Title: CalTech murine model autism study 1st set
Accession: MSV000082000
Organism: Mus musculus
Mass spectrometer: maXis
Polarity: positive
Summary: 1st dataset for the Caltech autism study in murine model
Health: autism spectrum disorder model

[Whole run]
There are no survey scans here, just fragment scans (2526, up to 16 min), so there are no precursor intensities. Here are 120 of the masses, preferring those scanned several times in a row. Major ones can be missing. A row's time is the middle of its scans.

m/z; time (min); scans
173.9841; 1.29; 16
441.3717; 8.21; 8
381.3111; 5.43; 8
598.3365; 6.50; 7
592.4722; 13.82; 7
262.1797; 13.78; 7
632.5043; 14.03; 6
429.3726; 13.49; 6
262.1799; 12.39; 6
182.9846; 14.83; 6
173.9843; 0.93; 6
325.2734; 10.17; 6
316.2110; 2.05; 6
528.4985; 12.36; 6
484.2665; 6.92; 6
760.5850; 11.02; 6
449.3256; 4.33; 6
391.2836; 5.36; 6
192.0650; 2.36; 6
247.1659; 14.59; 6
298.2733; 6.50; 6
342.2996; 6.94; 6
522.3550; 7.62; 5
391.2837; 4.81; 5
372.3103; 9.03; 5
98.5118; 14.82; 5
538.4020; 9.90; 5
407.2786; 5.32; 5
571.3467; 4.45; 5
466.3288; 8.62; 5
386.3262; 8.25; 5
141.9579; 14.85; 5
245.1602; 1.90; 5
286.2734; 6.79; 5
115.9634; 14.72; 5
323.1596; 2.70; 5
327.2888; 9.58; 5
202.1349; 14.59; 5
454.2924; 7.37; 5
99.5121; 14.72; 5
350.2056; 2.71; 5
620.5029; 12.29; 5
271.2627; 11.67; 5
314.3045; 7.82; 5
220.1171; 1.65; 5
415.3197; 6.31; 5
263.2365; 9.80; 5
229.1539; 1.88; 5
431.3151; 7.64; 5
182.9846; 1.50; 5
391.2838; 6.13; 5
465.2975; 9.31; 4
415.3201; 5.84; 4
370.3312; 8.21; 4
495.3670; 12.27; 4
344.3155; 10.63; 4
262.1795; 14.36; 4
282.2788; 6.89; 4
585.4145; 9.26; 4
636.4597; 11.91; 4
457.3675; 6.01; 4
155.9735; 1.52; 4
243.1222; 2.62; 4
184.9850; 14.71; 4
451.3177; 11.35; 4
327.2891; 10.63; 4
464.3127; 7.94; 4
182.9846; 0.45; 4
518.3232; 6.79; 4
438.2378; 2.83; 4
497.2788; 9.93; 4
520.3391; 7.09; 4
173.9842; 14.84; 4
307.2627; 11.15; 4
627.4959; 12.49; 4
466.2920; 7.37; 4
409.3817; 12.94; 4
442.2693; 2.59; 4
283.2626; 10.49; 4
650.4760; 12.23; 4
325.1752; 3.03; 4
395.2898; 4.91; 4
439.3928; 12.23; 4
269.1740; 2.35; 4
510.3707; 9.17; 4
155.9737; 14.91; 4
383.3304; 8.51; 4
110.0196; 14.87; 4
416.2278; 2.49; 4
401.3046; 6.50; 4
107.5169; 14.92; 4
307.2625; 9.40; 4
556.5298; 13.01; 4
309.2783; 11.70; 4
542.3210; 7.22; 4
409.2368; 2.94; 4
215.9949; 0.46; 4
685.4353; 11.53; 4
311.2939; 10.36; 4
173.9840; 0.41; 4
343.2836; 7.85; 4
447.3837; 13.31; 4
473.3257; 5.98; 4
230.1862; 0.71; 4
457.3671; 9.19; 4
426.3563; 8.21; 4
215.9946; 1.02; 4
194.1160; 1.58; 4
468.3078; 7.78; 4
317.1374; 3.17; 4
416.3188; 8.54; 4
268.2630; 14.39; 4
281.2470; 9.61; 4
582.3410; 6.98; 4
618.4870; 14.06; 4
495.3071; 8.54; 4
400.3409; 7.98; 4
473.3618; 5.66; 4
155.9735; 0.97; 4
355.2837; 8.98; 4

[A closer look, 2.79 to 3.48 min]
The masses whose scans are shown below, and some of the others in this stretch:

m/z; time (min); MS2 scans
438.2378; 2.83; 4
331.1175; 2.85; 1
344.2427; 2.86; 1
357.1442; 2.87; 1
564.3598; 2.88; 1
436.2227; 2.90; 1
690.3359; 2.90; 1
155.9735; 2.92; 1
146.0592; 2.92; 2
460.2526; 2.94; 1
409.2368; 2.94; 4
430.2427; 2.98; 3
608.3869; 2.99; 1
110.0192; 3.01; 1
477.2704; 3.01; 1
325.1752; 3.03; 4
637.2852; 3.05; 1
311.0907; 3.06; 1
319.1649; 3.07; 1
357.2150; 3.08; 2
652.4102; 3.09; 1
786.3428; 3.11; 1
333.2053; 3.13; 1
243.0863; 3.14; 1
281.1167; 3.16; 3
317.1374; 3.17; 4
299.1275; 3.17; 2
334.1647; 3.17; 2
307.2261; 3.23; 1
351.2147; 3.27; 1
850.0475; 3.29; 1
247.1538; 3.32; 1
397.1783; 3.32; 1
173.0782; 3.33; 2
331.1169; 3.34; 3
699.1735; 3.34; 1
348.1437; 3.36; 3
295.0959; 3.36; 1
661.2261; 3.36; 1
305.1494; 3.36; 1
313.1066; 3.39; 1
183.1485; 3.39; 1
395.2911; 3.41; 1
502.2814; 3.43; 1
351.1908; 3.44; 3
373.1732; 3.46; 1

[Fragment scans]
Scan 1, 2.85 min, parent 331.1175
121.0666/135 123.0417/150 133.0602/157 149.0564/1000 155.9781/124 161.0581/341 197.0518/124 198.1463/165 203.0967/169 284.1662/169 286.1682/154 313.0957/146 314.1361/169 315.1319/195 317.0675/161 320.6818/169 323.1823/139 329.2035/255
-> Best ion formula, uncertain: C18H19O6+. This scan alone may not settle the call. Much of the strong signal is not assigned to this ion.

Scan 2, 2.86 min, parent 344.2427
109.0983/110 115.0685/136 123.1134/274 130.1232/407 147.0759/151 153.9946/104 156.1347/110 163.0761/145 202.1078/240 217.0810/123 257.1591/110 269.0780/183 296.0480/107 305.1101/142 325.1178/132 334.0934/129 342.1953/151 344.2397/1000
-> Small ions: 130.1232 C7H16NO+.

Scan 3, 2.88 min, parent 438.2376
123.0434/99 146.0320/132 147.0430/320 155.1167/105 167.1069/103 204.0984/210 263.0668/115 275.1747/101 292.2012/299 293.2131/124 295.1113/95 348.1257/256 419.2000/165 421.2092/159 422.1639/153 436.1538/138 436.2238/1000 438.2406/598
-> Best ion formula, uncertain: C25H32N3O4+.

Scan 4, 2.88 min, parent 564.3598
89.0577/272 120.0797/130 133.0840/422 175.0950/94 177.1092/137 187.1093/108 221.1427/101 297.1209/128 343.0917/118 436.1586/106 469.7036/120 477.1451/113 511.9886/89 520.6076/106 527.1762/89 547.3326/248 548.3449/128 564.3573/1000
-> Tentative formulas, best first: C28H51N3NaO7+ 0.19. Mass differences fit NH3 to 547.3326. Small ions: 120.0797 C8H10N+. Commonly read as 120.0797 (phenylalanine immonium), though other structures fit.

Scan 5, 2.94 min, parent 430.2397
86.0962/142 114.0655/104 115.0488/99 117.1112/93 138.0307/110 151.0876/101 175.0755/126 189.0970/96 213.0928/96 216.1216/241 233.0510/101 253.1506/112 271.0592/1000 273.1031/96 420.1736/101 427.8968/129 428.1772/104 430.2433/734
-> Small ions: 114.0655 C4H8N3O+, 86.0962 C5H12N+.

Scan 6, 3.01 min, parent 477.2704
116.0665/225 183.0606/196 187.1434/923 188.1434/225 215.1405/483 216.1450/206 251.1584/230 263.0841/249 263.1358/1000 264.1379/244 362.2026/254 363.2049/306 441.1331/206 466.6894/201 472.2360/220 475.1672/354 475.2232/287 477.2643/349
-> Best ion formula, uncertain: C24H37N4O6+. Confidence 0.59.
Peak assignments: 183.0606 = C4H11N2O6+; 187.1434 = C9H19N2O2+; 188.1434 = C13H18N+; 215.1405 = C13H17N3+•; 251.1584 = C10H23N2O5+; 363.2049 = C23H27N2O2+; 477.2643 = C24H37N4O6+ precursor

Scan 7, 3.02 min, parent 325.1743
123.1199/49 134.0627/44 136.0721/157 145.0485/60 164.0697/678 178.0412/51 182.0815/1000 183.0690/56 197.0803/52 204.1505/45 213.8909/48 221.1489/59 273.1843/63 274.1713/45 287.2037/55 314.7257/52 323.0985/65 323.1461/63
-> Best ion formula, uncertain: C16H25N2O5+. This scan alone may not settle the call. Confidence 0.73.
Peak assignments: 145.0485 = C6H9O4+; 164.0697 = C9H10NO2+; 182.0815 = C9H12NO3+; 197.0803 = C10H13O4+; 221.1489 = C9H21N2O4+

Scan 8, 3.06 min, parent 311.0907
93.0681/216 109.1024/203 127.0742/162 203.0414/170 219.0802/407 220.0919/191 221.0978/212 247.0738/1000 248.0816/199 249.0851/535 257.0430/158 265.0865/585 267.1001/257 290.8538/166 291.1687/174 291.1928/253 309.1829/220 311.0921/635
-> Composition C18H15O5+; not identified further.

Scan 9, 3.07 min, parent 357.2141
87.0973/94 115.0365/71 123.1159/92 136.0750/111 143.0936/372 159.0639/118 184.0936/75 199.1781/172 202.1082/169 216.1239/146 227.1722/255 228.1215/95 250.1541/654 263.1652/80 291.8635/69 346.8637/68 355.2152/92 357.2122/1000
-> Small ions: 123.1159 C9H15+.

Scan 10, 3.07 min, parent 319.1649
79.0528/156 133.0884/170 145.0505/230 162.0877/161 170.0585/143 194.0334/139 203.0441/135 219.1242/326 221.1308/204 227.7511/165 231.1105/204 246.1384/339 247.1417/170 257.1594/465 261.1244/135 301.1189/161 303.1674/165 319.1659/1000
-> Best ion formula, uncertain: C17H23N2O4+.

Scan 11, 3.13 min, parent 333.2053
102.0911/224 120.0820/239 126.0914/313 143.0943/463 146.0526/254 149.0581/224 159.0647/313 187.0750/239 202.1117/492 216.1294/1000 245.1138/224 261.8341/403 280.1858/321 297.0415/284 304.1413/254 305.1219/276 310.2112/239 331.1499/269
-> Small ions: 126.0914 C7H12NO+, 102.0911 C5H12NO+.

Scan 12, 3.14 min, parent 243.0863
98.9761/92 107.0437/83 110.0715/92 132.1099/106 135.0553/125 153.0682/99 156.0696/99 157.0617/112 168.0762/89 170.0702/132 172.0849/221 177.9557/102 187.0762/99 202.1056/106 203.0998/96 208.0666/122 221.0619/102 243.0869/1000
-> Best ion formula, uncertain: C12H11N4O2+.

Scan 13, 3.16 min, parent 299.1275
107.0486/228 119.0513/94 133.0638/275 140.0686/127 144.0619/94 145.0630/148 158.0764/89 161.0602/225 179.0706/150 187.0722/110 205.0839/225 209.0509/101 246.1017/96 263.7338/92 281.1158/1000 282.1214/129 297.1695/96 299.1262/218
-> Composition C18H19O4+; not identified further. Confidence 1.00.
Peak assignments: 107.0486 = C7H7O+; 133.0638 = C9H9O+; 161.0602 = C10H9O2+; 179.0706 = C10H11O3+; 281.1158 = C18H17O3+ loss of H2O; 299.1262 = C18H19O4+ precursor
Chance of each structure for C18H18O4 [M+H]+: Enterolactone, O=C1OCC(Cc2cccc(O)c2)C1Cc1cccc(O)c1 13%; 5',5''-Didemethoxypinoresinol, Oc1ccc(C2OCC3C(c4ccc(O)cc4)OCC23)cc1 4%; none of these 83%

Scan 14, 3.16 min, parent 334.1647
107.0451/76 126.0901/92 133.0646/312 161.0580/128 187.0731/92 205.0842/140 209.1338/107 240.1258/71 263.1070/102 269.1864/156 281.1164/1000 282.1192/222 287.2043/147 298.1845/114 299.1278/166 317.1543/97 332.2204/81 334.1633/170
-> Composition C18H24NO5+; not identified further. Confidence 0.99.
Peak assignments: 126.0901 = C7H12NO+; 133.0646 = C9H9O+; 263.1070 = C18H15O2+; 281.1164 = C18H17O3+ loss of 2 H2O + NH3; 299.1278 = C18H19O4+ loss of H2O + NH3; 334.1633 = C18H24NO5+ precursor

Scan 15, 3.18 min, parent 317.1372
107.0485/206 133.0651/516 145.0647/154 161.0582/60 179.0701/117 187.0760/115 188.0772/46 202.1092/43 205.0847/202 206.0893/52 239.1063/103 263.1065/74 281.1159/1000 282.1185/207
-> C18H21O5+; most likely C18H20O5 as [M+H]+. No structure assigned. Confidence 0.97.
Peak assignments: 107.0485 = C7H7O+; 133.0651 = C9H9O+; 145.0647 = C10H9O+; 179.0701 = C10H11O3+; 205.0847 = C12H13O3+; 239.1063 = C16H15O2+ loss of C2H6O3; 263.1065 = C18H15O2+ loss of 3 H2O; 281.1159 = C18H17O3+ loss of 2 H2O

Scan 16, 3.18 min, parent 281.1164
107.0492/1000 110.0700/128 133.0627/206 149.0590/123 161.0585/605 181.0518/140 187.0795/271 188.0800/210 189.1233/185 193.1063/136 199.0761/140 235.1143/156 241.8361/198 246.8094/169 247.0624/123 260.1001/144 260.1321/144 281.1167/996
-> Appears at about the same time as scan 15, and the two masses fit one molecule, C18H20O5, as [M+H]+ there and [M+H-2H2O]+ here. The ion is then C18H17O3+.

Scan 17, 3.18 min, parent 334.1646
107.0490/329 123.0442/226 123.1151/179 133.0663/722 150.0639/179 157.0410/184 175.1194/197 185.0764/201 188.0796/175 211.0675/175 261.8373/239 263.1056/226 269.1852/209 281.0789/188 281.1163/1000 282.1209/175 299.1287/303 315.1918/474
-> Appears at about the same time as scan 15, and the two masses fit one molecule, C18H20O5, as [M+H]+ there and [M+NH4]+ here. So this ion is probably C18H24NO5+.

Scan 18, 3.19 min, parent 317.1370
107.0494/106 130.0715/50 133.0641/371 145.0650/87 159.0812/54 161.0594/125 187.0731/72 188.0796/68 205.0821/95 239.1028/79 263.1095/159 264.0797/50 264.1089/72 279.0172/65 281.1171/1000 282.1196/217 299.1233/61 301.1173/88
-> Best ion formula, uncertain: C18H21O5+. This ion alone may not settle the call. Confidence 0.88.
Peak assignments: 107.0494 = C7H7O+; 133.0641 = C9H9O+; 145.0650 = C10H9O+; 161.0594 = C10H9O2+; 281.1171 = C18H17O3+ loss of 2 H2O

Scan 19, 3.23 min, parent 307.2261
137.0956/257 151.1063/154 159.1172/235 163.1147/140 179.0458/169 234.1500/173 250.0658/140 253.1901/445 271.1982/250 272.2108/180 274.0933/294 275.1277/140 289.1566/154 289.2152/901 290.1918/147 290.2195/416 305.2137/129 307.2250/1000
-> Composition C19H31O3+; not identified further.

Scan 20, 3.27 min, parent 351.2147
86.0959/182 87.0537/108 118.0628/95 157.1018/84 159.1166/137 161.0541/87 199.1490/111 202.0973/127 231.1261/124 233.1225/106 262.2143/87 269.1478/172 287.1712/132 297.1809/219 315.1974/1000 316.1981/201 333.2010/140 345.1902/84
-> Small ions: 159.1166 C12H15+, 86.0959 C5H12N+. Commonly read as 86.0959 (leucine or isoleucine immonium), though other structures fit.

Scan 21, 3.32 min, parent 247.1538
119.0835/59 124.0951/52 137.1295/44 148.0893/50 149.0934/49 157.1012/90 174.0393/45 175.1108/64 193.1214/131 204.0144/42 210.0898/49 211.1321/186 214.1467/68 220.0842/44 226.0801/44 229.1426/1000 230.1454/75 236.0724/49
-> C12H23O5+; most likely C12H22O5 as [M+H]+. No structure assigned. This scan alone may not settle the call. Confidence 0.77.
Peak assignments: 157.1012 = C12H13+; 175.1108 = C12H15O+; 193.1214 = C12H17O2+ loss of 3 H2O; 211.1321 = C12H19O3+ loss of 2 H2O; 229.1426 = C12H21O4+ loss of H2O

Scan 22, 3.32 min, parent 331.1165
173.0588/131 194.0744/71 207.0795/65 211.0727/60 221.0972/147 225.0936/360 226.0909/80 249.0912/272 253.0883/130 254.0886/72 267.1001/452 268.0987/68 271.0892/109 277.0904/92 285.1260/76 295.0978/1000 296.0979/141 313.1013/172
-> Best ion formula, uncertain: C18H19O6+. This ion alone may not settle the call.

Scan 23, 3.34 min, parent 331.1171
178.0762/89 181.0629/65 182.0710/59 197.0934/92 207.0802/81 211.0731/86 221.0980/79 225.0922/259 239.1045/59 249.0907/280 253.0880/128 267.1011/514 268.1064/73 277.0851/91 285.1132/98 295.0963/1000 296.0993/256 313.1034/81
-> Composition C18H19O6+; not identified further. This ion alone may not settle the call. Confidence 0.94.
Peak assignments: 207.0802 = C15H11O+; 249.0907 = C17H13O2+; 267.1011 = C17H15O3+ loss of CH2O2 + H2O; 277.0851 = C18H13O3+ loss of 3 H2O; 295.0963 = C18H15O4+ loss of 2 H2O

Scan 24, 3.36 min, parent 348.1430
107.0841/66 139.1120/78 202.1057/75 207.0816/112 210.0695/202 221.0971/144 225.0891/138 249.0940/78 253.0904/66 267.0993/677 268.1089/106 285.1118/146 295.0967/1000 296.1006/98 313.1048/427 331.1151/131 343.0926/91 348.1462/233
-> Composition C18H22NO6+; not identified further. Confidence 0.96.
Peak assignments: 139.1120 = C9H15O+; 268.1089 = C17H16O3+•; 285.1118 = C17H17O4+ loss of CH5NO2; 295.0967 = C18H15O4+ loss of 2 H2O + NH3; 313.1048 = C18H17O5+ loss of H2O + NH3; 331.1151 = C18H19O6+ loss of NH3; 348.1462 = C18H22NO6+ precursor

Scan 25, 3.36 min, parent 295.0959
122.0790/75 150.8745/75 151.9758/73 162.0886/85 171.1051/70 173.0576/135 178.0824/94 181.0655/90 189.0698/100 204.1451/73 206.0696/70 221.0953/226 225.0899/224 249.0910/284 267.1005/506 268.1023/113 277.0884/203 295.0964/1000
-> Composition C18H15O4+; not identified further.

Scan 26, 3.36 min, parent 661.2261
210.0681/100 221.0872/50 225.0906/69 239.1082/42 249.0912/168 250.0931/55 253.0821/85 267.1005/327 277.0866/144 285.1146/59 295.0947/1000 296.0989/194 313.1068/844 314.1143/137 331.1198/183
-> Best ion formula, uncertain: C36H37O12+. Confidence 0.66.
Peak assignments: 210.0681 = C14H10O2+•; 225.0906 = C15H13O2+; 249.0912 = C17H13O2+; 267.1005 = C17H15O3+; 277.0866 = C18H13O3+; 295.0947 = C18H15O4+; 313.1068 = C18H17O5+; 314.1143 = C18H18O5+•

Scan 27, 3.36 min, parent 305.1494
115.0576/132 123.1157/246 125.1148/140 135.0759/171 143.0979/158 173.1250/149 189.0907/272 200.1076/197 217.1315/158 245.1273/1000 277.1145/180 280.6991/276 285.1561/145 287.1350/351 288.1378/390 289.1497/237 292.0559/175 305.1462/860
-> Mass differences fit C2H4O2 to 245.1273, C6H10O5 to 143.0979. Small ions: 123.1157 C9H15+.

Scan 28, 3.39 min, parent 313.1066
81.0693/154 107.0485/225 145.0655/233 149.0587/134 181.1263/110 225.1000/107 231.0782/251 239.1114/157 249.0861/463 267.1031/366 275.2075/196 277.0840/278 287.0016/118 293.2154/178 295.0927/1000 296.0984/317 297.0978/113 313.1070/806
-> Composition C18H17O5+; not identified further.

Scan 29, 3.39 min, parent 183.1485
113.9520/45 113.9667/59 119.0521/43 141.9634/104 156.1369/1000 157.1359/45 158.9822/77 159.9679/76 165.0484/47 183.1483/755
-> Composition C10H19N2O+; not identified further. This scan alone may not settle the call.

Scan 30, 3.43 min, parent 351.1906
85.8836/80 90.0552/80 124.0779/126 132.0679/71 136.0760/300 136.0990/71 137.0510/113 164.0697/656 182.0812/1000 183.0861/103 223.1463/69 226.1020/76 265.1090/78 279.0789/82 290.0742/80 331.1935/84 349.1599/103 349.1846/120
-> Best ion formula, uncertain: C18H27N2O5+. Confidence 0.69.
Peak assignments: 90.0552 = C3H8NO2+; 136.0760 = C8H10NO+; 164.0697 = C9H10NO2+; 182.0812 = C9H12NO3+

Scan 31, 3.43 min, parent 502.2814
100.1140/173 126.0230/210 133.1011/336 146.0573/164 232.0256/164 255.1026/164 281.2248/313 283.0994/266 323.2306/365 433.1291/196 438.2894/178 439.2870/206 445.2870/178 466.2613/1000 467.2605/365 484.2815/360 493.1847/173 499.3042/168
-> Best ion formula, uncertain: C25H44NO7S+.

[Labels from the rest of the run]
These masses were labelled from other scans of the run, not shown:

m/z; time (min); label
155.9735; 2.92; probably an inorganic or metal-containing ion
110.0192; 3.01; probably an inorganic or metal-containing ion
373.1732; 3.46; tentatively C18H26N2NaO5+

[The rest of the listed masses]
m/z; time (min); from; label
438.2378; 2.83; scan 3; tentatively C25H32N3O4+
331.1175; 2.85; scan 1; tentatively C18H19O6+ (the spectrum may be mixed)
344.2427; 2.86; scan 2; unknown
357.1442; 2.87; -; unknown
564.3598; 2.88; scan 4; unknown
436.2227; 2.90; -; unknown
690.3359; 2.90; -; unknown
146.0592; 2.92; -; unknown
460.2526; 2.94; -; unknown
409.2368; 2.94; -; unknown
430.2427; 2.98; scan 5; unknown
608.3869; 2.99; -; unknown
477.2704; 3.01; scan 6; tentatively C24H37N4O6+
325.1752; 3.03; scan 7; tentatively C16H25N2O5+
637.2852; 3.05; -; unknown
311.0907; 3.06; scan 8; probably C18H15O5+
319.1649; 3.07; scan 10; tentatively C17H23N2O4+
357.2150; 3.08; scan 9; unknown
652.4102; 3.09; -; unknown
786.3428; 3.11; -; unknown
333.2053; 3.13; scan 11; unknown
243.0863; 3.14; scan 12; tentatively C12H11N4O2+
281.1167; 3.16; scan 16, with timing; probably [M+H-2H2O]+ of the molecule that gives 317.1374 (C18H20O5)
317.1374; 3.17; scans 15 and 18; probably C18H20O5 [M+H]+
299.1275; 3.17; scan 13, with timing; probably [M+H-H2O]+ of the molecule that gives 317.1374 (C18H20O5)
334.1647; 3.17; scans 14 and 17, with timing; probably [M+NH4]+ of the molecule that gives 317.1374 (C18H20O5)
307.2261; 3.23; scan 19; probably C19H31O3+
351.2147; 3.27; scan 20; unknown
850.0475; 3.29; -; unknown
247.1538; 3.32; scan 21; probably C12H22O5 [M+H]+
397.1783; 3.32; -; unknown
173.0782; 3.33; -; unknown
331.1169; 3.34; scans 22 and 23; tentatively C18H19O6+
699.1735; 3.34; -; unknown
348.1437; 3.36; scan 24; C18H22NO6+
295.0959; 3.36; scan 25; probably C18H15O4+
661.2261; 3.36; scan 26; tentatively C36H37O12+
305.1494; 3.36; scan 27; unknown
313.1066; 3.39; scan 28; probably C18H17O5+
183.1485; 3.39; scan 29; probably C10H19N2O+
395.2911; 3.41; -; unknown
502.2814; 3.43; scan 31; tentatively C25H44NO7S+
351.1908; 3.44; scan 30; tentatively C18H27N2O5+

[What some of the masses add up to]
- At 3.17 min, 4 masses probably come from one molecule, C18H20O5: 317.1374 [M+H]+, 334.1647 [M+NH4]+, 299.1275 [M+H-H2O]+ and 281.1167 [M+H-2H2O]+.